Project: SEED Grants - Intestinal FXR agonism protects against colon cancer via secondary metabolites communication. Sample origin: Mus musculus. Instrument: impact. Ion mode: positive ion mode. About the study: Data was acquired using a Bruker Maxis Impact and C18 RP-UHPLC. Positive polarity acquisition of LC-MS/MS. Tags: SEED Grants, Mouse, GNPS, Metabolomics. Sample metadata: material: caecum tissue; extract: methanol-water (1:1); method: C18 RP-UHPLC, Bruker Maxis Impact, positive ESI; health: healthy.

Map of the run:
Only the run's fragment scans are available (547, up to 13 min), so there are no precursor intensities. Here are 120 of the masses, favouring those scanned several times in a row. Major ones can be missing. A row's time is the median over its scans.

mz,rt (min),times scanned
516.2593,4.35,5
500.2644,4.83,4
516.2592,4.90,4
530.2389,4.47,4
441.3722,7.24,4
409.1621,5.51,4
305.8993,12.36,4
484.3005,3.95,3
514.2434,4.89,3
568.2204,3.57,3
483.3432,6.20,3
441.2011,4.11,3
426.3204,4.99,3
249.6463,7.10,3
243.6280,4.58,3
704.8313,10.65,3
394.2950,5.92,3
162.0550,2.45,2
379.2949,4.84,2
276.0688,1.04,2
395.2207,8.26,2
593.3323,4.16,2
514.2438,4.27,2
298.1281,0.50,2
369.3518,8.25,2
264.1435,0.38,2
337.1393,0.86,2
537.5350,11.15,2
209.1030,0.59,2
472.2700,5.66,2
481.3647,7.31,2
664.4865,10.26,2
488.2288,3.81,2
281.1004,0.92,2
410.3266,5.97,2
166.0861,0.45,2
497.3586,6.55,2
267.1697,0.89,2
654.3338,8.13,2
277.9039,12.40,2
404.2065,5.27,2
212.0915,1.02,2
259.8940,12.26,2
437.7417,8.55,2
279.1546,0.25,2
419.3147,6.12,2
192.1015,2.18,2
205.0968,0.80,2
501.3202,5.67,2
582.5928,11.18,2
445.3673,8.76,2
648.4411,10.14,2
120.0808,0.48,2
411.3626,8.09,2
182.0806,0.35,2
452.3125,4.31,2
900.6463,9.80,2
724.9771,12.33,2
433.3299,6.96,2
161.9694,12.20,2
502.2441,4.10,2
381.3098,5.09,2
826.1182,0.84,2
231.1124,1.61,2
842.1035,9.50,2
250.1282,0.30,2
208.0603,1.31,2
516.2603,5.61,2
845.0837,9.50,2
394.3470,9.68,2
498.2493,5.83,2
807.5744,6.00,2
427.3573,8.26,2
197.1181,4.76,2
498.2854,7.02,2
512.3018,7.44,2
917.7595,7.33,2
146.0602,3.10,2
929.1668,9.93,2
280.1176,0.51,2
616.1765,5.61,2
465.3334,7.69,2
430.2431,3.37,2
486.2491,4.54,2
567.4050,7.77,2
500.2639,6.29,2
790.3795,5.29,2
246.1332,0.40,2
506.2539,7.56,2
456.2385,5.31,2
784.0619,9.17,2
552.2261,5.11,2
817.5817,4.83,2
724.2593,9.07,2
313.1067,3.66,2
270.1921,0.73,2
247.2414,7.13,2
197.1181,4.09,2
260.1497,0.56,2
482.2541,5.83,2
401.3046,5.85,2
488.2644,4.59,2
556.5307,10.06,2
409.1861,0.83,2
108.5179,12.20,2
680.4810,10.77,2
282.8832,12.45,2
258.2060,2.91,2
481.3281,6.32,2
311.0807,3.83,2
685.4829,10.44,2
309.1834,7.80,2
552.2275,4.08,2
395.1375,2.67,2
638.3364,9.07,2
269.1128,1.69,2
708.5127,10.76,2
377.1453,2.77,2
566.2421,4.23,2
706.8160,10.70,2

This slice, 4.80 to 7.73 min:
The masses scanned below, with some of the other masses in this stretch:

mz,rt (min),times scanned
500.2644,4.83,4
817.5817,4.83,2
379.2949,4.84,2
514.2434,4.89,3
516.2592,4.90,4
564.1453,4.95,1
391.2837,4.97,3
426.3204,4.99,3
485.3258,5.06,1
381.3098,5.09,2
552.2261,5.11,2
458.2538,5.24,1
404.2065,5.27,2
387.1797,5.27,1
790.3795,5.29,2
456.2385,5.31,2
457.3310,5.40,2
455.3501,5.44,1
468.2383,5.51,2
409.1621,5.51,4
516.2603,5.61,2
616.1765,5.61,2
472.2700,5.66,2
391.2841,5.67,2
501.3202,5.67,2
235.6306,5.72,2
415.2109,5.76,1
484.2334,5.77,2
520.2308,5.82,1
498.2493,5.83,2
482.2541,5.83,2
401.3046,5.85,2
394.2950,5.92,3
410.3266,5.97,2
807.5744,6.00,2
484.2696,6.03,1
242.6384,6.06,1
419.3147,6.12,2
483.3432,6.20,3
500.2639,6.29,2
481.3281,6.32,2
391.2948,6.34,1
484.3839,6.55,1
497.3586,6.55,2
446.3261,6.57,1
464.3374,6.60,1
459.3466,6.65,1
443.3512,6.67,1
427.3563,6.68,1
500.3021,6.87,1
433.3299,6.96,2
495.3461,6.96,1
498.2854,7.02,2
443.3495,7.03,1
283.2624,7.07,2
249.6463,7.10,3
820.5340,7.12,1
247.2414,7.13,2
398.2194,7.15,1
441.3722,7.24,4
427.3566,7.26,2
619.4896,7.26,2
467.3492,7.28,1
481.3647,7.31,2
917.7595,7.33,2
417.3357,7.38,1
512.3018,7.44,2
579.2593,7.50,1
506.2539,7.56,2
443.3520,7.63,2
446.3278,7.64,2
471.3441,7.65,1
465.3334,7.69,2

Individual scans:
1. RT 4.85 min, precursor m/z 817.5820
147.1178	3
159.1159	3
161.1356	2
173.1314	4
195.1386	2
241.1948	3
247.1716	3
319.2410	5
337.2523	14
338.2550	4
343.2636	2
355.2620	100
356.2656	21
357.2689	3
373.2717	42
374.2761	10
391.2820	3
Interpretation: Ion formula C48H81O10+; adduct and structure open. (p = 1.00). Class: Steroids and steroid derivatives.
Annotated peaks: 173.1314: C13H17+; 319.2410: C24H31+; 337.2523: C24H33O+; 355.2620: C24H35O2+

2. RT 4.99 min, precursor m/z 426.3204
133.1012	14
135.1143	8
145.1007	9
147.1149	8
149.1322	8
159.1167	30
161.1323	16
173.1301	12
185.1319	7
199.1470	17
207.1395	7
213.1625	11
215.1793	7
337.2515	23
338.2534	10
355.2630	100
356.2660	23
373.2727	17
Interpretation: Level 3: C24H40O5 | [M+NH4]+ | cholic acid or isomer | CC(CCC(=O)O)C1CCC2C3C(O)CC4CC(O)CCC4(C)C3CC(O)C12C.
Annotated peaks: 133.1012: C10H13+; 145.1007: C11H13+; 149.1322: C11H17+; 159.1167: C12H15+; 161.1323: C12H17+; 185.1319: C14H17+; 199.1470: C15H19+; 215.1793: C16H23+; 337.2515: C24H33O+; 355.2630: C24H35O2+; 373.2727: C24H37O3+ loss of 2 H2O + NH3

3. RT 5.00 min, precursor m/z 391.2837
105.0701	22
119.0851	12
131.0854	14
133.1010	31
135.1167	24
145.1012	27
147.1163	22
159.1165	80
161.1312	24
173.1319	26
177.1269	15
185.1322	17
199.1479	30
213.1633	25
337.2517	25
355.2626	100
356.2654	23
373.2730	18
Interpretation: Comes out with scan 2, and together they fit one molecule, C24H40O5, as [M+NH4]+ there and [M+H-H2O]+ here. So this ion is probably C24H39O4+.
Annotated peaks: 105.0701: C8H9+; 119.0851: C9H11+; 131.0854: C10H11+; 133.1010: C10H13+; 135.1167: C10H15+; 145.1012: C11H13+; 147.1163: C11H15+; 159.1165: C12H15+; 173.1319: C13H17+; 177.1269: C12H17O+; 185.1322: C14H17+; 199.1479: C15H19+; 213.1633: C16H21+; 337.2517: C24H33O+ loss of 3 H2O; 355.2626: C24H35O2+ loss of 2 H2O; 373.2730: C24H37O3+ loss of H2O
Chance of each structure for C24H38O4 [M+H]+: CC(CCC(=O)O)C1CCC2C3CC(=O)C4CC(O)CCC4(C)C3CCC12C: 0.09; 3beta,7beta-Dihydroxychol-5-en-24-oic Acid, CC(CCC(=O)O)C1CCC2C3C(O)C=C4CC(O)CCC4(C)C3CCC12C: 0.05; none of these: 0.86

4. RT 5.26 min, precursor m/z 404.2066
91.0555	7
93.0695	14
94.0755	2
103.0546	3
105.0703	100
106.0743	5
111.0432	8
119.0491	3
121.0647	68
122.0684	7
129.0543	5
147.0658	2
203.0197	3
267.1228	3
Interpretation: Ion C22H30NO6+, likely [M+NH4]+ of C22H26O6; structure open. (p = 0.95).
Annotated peaks: 93.0695: C7H9+; 105.0703: C8H9+; 111.0432: C6H7O2+; 121.0647: C8H9O+; 129.0543: C6H9O3+
Chance of each structure for C22H26O6 [M+NH4]+: Cc1ccc(C2OC3COC(c4ccc(C)cc4)OC3C(C(O)CO)O2)cc1: 0.47; Cc1ccc(C2OCC(C(O)C(O)C3COC(c4ccc(C)cc4)O3)O2)cc1: 0.09; Cc1ccccc1C1OC2COC(c3ccccc3C)OC2C(C(O)CO)O1: 0.04; Cc1ccc(C2OCC(C3OC(c4ccc(C)cc4)OC3C(O)CO)O2)cc1: 0.03; none of these: 0.37

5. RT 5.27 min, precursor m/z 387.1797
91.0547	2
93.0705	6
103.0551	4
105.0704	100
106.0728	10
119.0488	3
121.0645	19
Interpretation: Appears at about the same time as scan 4, and the two masses fit one molecule, C22H26O6, as [M+NH4]+ there and [M+H]+ here. Tentatively Cc1ccc(C2OC3COC(c4ccc(C)cc4)OC3C(C(O)CO)O2)cc1 (C22H26O6, [M+H]+). (p = 0.51).
Annotated peaks: 93.0705: C7H9+; 103.0551: C8H7+; 105.0704: C8H9+; 121.0645: C8H9O+
Chance of each structure for C22H26O6 [M+H]+: Cc1ccc(C2OC3COC(c4ccc(C)cc4)OC3C(C(O)CO)O2)cc1: 0.51; Cc1ccc(C2OCC(C3OC(c4ccc(C)cc4)OC3C(O)CO)O2)cc1: 0.05; Cc1ccc(C2OCC(C(O)C(O)C3COC(c4ccc(C)cc4)O3)O2)cc1: 0.04; none of these: 0.40

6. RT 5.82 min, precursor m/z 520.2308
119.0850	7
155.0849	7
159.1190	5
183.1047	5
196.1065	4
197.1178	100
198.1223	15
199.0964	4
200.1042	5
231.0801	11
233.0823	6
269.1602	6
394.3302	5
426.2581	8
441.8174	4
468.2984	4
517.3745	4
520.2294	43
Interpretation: Low-mass fragments fit 155.0849 C12H11+, 119.0850 C9H11+.

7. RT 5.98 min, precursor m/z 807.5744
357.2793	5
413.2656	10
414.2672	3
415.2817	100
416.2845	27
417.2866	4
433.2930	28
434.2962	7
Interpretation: Ion formula C48H80NaO8+; adduct and structure open. (p = 1.00).
Annotated peaks: 357.2793: C24H37O2+; 413.2656: C24H38NaO4+; 415.2817: C24H40NaO4+

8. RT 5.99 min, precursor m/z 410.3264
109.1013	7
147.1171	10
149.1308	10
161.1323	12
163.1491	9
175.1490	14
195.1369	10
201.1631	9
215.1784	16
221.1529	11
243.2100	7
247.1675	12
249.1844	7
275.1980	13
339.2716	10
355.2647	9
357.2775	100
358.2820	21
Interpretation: [M+NH4]+ of C24H40O4; probably Deoxycholic acid, CC(CCC(=O)O)C1CCC2C3CCC4CC(O)CCC4(C)C3CC(O)C12C or a near isomer. (p = 0.84). Class: Steroids and steroid derivatives.
Annotated peaks: 109.1013: C8H13+; 147.1171: C11H15+; 161.1323: C12H17+; 195.1369: C12H19O2+; 201.1631: C15H21+; 215.1784: C16H23+; 221.1529: C14H21O2+; 249.1844: C16H25O2+; 357.2775: C24H37O2+ loss of 2 H2O + NH3
Chance of each structure for C24H40O4 [M+NH4]+: Deoxycholic acid, CC(CCC(=O)O)C1CCC2C3CCC4CC(O)CCC4(C)C3CC(O)C12C: 0.41; Hyodeoxycholic acid, CC(CCC(=O)O)C1CCC2C3CC(O)C4CC(O)CCC4(C)C3CCC12C: 0.08; ChenoDeoxyCholic acid, CC(CCC(=O)O)C1CCC2C3C(O)CC4CC(O)CCC4(C)C3CCC12C: 0.08; CC(CCC(=O)O)C1CCC2C3CCC4CC(O)CCC4(C)C3C(O)CC12C: 0.04; 11beta,12beta-Dihydroxy-5beta-cholan-24-oic Acid, CC(CCC(=O)O)C1CCC2C3CCC4CCCCC4(C)C3C(O)C(O)C12C: 0.04; none of these: 0.35

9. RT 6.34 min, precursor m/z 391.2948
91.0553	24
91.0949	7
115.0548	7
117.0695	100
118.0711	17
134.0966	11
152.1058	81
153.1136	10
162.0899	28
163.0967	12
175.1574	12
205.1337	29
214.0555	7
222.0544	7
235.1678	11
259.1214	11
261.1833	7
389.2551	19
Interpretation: Best ion formula, uncertain: C23H39N2O3+.

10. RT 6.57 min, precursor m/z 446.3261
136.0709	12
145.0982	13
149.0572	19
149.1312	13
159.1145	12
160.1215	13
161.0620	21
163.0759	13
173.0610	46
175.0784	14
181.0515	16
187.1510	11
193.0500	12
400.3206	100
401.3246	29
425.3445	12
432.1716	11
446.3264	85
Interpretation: Ion formula C27H44NO4+; adduct and structure open.

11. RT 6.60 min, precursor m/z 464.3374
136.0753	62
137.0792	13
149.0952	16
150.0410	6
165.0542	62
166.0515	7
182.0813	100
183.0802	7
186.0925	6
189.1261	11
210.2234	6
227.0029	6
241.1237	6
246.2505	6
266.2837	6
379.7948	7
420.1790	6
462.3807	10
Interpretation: Ion C27H46NO5+, likely [M+H]+ of C27H45NO5; structure open. (p = 0.76).
Annotated peaks: 136.0753: C8H10NO+; 149.0952: C10H13O+; 165.0542: C9H9O3+; 182.0813: C9H12NO3+; 183.0802: C13H11O+; 266.2837: C18H36N+
Chance of each structure for C27H45NO5 [M+H]+: CCCCCCCC(O)CCCCCCCCCC(=O)NC(Cc1ccc(O)cc1)C(=O)O (in silico): 0.12; O=C(CCCCCCCCCCCCCCCCCO)NC(Cc1ccc(O)cc1)C(=O)O (in silico): 0.06; CCCCCCCCCCCCCCCC(O)CC(=O)NC(Cc1ccc(O)cc1)C(=O)O (in silico): 0.03; none of these: 0.79

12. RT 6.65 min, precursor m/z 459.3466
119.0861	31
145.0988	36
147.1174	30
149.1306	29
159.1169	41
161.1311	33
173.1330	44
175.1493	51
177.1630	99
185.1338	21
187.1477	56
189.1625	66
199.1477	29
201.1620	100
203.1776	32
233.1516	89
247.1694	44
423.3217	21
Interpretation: Ion formula C29H47O4+; adduct and structure open. This scan alone may not settle the call.

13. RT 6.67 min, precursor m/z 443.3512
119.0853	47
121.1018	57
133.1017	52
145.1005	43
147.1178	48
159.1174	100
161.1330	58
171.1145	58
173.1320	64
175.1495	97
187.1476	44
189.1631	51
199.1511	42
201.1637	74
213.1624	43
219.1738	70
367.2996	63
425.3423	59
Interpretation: Ion C29H47O3+, likely [M+H]+ of C29H46O3; structure open. (p = 0.78).
Annotated peaks: 119.0853: C9H11+; 121.1018: C9H13+; 133.1017: C10H13+; 145.1005: C11H13+; 159.1174: C12H15+; 161.1330: C12H17+; 173.1320: C13H17+; 187.1476: C14H19+; 189.1631: C14H21+; 201.1637: C15H21+; 219.1738: C15H23O+; 367.2996: C26H39O+ loss of C3H8O2; 425.3423: C29H45O2+ loss of H2O

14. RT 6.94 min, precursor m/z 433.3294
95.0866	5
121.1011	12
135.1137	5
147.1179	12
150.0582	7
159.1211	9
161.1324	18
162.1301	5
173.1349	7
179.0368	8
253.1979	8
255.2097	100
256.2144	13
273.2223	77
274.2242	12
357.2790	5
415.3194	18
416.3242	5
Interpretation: Ion C27H45O4+, likely [M+H]+ of C27H44O4; structure open. This scan alone may not settle the call. (p = 0.71).
Annotated peaks: 121.1011: C9H13+; 161.1324: C12H17+; 255.2097: C19H27+; 273.2223: C19H29O+; 357.2790: C24H37O2+ loss of C3H8O2; 415.3194: C27H43O3+ loss of H2O
Chance of each structure for C27H44O4 [M+H]+: Barbourgenin, CC1C2C(CC3C4CCC5CC(O)CCC5(C)C4CCC32C)OC12CCC(CO)CO2: 0.05; CC1COC(C2(O)OC3CC4C5CCC6CC(O)CCC6(C)C5CCC4(C)C3C2C)C1: 0.04; CC1COC2(OC3CC4C5CCC6CC(O)CCC6(C)C5CCC4(C)C3C2C)C(O)C1: 0.04; none of these: 0.87

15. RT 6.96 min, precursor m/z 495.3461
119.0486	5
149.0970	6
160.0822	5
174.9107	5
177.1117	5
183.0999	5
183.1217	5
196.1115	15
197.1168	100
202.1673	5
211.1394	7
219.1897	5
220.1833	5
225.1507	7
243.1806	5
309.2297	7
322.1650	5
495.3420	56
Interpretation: Best ion formula, uncertain: C30H48NaO4+. This scan alone may not settle the call. (p = 0.69).
Annotated peaks: 119.0486: C8H7O+; 183.0999: C8H16NaO3+; 197.1168: C11H17O3+; 495.3420: C30H48NaO4+ (precursor)

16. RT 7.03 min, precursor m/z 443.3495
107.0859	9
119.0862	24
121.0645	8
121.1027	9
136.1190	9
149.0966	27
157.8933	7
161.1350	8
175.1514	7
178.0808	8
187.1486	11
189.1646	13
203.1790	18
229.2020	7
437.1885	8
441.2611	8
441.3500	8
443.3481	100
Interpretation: Low-mass fragments fit 149.0966 C10H13O+, 121.0645 C8H9O+, 107.0859 C8H11+.

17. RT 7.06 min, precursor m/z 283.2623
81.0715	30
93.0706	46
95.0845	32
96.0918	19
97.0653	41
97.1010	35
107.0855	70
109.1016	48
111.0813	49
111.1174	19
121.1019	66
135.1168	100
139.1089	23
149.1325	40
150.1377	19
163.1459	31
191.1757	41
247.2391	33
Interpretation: Ion C18H35O2+, likely [M+H]+ of C18H34O2; structure open. (p = 0.85).
Annotated peaks: 93.0706: C7H9+; 95.0845: C7H11+; 97.0653: C6H9O+; 97.1010: C7H13+; 107.0855: C8H11+; 109.1016: C8H13+; 111.0813: C7H11O+; 111.1174: C8H15+; 121.1019: C9H13+; 135.1168: C10H15+; 149.1325: C11H17+

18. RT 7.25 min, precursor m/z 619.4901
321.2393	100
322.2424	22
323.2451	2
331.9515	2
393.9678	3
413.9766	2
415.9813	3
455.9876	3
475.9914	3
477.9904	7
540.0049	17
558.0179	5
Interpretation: Ion formula C36H68NaO6+; adduct and structure open. (p = 0.90).
Annotated peaks: 321.2393: C18H34NaO3+

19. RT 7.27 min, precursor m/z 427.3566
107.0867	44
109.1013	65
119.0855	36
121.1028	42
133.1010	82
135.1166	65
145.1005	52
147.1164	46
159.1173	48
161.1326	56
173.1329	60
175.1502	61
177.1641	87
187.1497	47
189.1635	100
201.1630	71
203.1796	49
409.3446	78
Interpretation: Ion formula C29H47O2+; adduct and structure open. (p = 1.00).
Annotated peaks: 109.1013: C8H13+; 119.0855: C9H11+; 133.1010: C10H13+; 135.1166: C10H15+; 145.1005: C11H13+; 147.1164: C11H15+; 159.1173: C12H15+; 161.1326: C12H17+; 173.1329: C13H17+; 177.1641: C13H21+; 189.1635: C14H21+; 201.1630: C15H21+; 203.1796: C15H23+; 409.3446: C29H45O+ loss of H2O

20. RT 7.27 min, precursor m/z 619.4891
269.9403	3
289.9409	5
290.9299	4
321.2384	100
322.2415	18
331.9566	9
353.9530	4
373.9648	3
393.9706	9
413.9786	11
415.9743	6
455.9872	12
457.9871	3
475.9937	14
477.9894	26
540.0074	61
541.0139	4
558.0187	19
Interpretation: Ion formula C36H68NaO6+; adduct and structure open. Some main peaks are unassigned, so the spectrum may be mixed.

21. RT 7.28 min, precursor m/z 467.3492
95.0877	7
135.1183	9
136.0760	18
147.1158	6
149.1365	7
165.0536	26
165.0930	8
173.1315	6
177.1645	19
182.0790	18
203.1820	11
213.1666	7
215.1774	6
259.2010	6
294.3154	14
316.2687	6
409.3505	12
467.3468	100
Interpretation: Low-mass fragments fit 136.0760 C8H10NO+. Commonly read as 136.0760 (tyrosine immonium), though other structures fit.

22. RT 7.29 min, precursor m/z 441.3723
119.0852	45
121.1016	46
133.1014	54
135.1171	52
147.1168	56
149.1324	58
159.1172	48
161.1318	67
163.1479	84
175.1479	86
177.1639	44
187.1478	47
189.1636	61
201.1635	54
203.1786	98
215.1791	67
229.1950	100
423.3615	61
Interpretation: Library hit: Soyaspongenol C; C30H48O2; [M+H]+; C(O)C1(C)C(O)CCC2(C)C1CCC1(C)C2CC=C2C3CC(C)(C)C=CC3(C)CCC21C. Class: Lipids and lipid-like molecules / Prenol lipids.
Annotated peaks: 119.0852: C9H11+; 121.1016: C9H13+; 133.1014: C10H13+; 135.1171: C10H15+; 147.1168: C11H15+; 149.1324: C11H17+; 159.1172: C12H15+; 161.1318: C12H17+; 163.1479: C12H19+; 175.1479: C13H19+; 177.1639: C13H21+; 187.1478: C14H19+; 189.1636: C14H21+; 201.1635: C15H21+; 203.1786: C15H23+; 215.1791: C16H23+; 229.1950: C17H25+; 423.3615: C30H47O+ loss of H2O

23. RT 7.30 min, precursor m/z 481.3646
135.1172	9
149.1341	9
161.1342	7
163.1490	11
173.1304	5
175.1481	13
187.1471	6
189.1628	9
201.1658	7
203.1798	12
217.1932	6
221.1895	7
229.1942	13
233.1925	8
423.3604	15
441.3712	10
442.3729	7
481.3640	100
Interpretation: Best ion formula, uncertain: C30H50NaO3+. (p = 0.54).
Annotated peaks: 135.1172: C10H15+; 175.1481: C13H19+; 187.1471: C14H19+; 189.1628: C14H21+; 203.1798: C15H23+; 221.1895: C15H25O+; 229.1942: C17H25+; 481.3640: C30H50NaO3+ (precursor)

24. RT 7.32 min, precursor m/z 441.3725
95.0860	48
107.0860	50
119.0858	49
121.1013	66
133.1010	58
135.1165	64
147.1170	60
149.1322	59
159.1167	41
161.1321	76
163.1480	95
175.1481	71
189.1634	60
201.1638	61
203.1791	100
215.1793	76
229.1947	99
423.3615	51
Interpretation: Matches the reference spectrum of Soyaspongenol C. Formula C30H48O2, ion [M+H]+, structure CC1(C)C=CC2(C)CCC3(C)C(=CCC4C5(C)CCC(O)C(C)(CO)C5CCC43C)C2C1. Isomers are not excluded. Class: Prenol lipids.
Annotated peaks: 95.0860: C7H11+; 107.0860: C8H11+; 119.0858: C9H11+; 121.1013: C9H13+; 133.1010: C10H13+; 135.1165: C10H15+; 147.1170: C11H15+; 149.1322: C11H17+; 159.1167: C12H15+; 161.1321: C12H17+; 163.1480: C12H19+; 175.1481: C13H19+; 189.1634: C14H21+; 201.1638: C15H21+; 203.1791: C15H23+; 215.1793: C16H23+; 229.1947: C17H25+; 423.3615: C30H47O+ loss of H2O

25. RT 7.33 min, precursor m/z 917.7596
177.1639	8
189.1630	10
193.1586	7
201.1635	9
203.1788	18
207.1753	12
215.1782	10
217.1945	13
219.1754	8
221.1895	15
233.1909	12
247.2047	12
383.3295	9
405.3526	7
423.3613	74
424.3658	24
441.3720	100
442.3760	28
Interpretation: Ion formula C60H101O6+; adduct and structure open. (p = 0.97). Class: Prenol lipids.
Annotated peaks: 177.1639: C13H21+; 189.1630: C14H21+; 193.1586: C13H21O+; 201.1635: C15H21+; 203.1788: C15H23+; 217.1945: C16H25+; 221.1895: C15H25O+; 247.2047: C17H27O+; 383.3295: C27H43O+; 405.3526: C30H45+; 423.3613: C30H47O+; 441.3720: C30H49O2+

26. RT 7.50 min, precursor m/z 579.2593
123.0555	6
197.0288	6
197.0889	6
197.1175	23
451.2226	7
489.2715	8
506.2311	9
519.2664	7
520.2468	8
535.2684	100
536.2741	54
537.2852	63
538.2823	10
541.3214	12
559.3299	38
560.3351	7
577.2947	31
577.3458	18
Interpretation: Best ion formula, uncertain: C34H35N4O5+. Some main peaks are unassigned, so the spectrum may be mixed.

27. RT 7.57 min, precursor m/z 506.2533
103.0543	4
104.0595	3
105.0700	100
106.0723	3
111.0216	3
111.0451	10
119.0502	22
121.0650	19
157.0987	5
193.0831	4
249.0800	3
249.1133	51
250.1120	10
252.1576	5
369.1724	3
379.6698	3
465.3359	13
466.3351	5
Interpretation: Low-mass fragments fit 121.0650 C8H9O+, 105.0700 C8H9+.

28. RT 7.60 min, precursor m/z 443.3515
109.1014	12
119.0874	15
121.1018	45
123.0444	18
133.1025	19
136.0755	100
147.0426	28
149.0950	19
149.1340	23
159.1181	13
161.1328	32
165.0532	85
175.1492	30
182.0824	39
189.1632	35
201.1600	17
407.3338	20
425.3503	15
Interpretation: Best ion formula, uncertain: C29H47O3+.

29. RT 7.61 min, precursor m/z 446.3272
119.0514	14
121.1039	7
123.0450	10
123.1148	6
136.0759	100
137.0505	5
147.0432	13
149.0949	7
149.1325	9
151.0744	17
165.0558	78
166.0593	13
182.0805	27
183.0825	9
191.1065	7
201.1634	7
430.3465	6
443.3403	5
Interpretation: Ion formula C27H44NO4+; adduct and structure open. This scan alone may not settle the call. (p = 0.91).
Annotated peaks: 136.0759: C8H10NO+; 147.0432: C9H7O2+; 149.1325: C11H17+; 151.0744: C9H11O2+; 182.0805: C9H12NO3+; 191.1065: C12H15O2+; 201.1634: C15H21+

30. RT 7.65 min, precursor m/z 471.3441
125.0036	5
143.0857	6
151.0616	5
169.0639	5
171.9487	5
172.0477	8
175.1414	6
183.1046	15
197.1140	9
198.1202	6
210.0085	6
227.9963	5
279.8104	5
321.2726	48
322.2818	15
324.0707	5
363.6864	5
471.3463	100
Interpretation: Low-mass fragments fit 151.0616 C6H7N4O+, 143.0857 C11H11+.

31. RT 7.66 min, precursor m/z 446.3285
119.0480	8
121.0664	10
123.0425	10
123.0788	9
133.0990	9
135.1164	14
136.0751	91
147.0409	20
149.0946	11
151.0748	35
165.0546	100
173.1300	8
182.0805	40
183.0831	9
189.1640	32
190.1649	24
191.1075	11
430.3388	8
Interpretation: Ion formula C27H44NO4+; adduct and structure open. (p = 1.00). Class: Carboxylic acids and derivatives.
Annotated peaks: 135.1164: C10H15+; 136.0751: C8H10NO+; 151.0748: C9H11O2+; 165.0546: C9H9O3+; 182.0805: C9H12NO3+; 189.1640: C14H21+

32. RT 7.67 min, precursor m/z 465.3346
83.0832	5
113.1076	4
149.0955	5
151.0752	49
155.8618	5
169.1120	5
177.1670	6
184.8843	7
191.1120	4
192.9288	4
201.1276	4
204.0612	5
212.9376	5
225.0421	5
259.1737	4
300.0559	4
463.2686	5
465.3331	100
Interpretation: Ion formula C29H46NaO3+; adduct and structure open. This ion alone may not settle the call. (p = 0.91).
Annotated peaks: 149.0955: C10H13O+; 151.0752: C9H11O2+; 201.1276: C14H17O+; 465.3331: C29H46NaO3+ (precursor)

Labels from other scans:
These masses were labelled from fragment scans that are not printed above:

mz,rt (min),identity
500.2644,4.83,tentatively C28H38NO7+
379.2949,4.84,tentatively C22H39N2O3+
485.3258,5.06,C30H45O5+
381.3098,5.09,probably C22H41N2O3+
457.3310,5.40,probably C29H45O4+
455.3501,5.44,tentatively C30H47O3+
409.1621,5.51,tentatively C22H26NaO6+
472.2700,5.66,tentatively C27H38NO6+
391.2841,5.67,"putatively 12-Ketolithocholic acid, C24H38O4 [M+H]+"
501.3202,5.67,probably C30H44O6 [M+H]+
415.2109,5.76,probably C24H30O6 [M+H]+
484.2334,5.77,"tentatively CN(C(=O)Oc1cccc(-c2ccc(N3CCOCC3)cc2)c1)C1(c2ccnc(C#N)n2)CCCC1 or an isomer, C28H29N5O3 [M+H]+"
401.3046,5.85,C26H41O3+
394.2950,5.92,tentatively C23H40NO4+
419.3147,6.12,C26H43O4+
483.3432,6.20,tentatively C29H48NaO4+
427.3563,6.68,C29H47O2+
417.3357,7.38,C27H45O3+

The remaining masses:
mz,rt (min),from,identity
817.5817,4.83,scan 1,C48H81O10+
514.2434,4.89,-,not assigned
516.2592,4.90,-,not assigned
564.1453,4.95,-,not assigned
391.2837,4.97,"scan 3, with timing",probably [M+H-H2O]+ of the molecule that gives 426.3204 (tentatively cholic acid or an isomer)
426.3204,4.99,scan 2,"tentatively cholic acid or an isomer, C24H40O5 [M+NH4]+"
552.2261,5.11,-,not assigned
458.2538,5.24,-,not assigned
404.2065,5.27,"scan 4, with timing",probably [M+NH4]+ of the molecule that gives 387.1797 (C22H26O6)
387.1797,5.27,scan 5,"tentatively Cc1ccc(C2OC3COC(c4ccc(C)cc4)OC3C(C(O)CO)O2)cc1, C22H26O6 [M+H]+"
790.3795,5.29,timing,probably [2M+NH4]+ of the molecule that gives 387.1797 (C22H26O6)
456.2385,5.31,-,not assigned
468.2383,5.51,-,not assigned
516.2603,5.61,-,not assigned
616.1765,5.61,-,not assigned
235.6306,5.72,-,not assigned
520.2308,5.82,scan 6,not assigned
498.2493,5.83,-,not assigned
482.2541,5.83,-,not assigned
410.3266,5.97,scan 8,"likely Deoxycholic acid or an isomer, C24H40O4 [M+NH4]+"
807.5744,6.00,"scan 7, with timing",probably [2M+Na]+ of the molecule that gives 410.3266 (likely Deoxycholic acid or an isomer)
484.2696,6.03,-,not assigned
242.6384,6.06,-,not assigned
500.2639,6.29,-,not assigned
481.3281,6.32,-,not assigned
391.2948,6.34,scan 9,tentatively C23H39N2O3+
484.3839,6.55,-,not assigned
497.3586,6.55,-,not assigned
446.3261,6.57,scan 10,probably C27H44NO4+
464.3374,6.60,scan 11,probably C27H45NO5 [M+H]+
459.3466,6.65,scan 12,probably C29H47O4+
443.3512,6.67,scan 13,probably C29H46O3 [M+H]+
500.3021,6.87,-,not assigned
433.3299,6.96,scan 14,probably C27H44O4 [M+H]+
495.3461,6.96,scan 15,tentatively C30H48NaO4+
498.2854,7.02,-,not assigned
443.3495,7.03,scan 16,not assigned
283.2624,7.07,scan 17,probably C18H34O2 [M+H]+
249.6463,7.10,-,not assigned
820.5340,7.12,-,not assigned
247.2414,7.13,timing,probably [M+H-2H2O]+ of the molecule that gives 283.2624 (C18H34O2)
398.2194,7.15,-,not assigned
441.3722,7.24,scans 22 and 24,"putatively Soyaspongenol C, C30H48O2 [M+H]+"
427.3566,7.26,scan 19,C29H47O2+
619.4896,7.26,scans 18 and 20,C36H68NaO6+
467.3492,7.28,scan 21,not assigned
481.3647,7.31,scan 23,tentatively C30H50NaO3+
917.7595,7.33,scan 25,C60H101O6+
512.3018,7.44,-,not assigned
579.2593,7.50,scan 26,tentatively C34H35N4O5+ (the spectrum may be mixed)
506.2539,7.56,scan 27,not assigned
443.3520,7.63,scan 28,tentatively C29H47O3+
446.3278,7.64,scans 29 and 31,probably C27H44NO4+
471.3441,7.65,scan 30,not assigned
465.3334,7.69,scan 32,probably C29H46NaO3+

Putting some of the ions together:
- At 4.99 min, 2 masses probably come from one molecule, tentatively cholic acid or an isomer (C24H40O5): 426.3204 [M+NH4]+ and 391.2837 [M+H-H2O]+.
- At 5.27 min, 3 masses probably come from one molecule, tentatively Cc1ccc(C2OC3COC(c4ccc(C)cc4)OC3C(C(O)CO)O2)cc1 (C22H26O6): 387.1797 [M+H]+, 404.2065 [M+NH4]+ and 790.3795 [2M+NH4]+.
- At 5.97 min, 2 masses probably come from one molecule, likely Deoxycholic acid or an isomer (C24H40O4): 410.3266 [M+NH4]+ and 807.5744 [2M+Na]+.
- At 7.07 min, 2 masses probably come from one molecule, C18H34O2: 283.2624 [M+H]+ and 247.2414 [M+H-2H2O]+.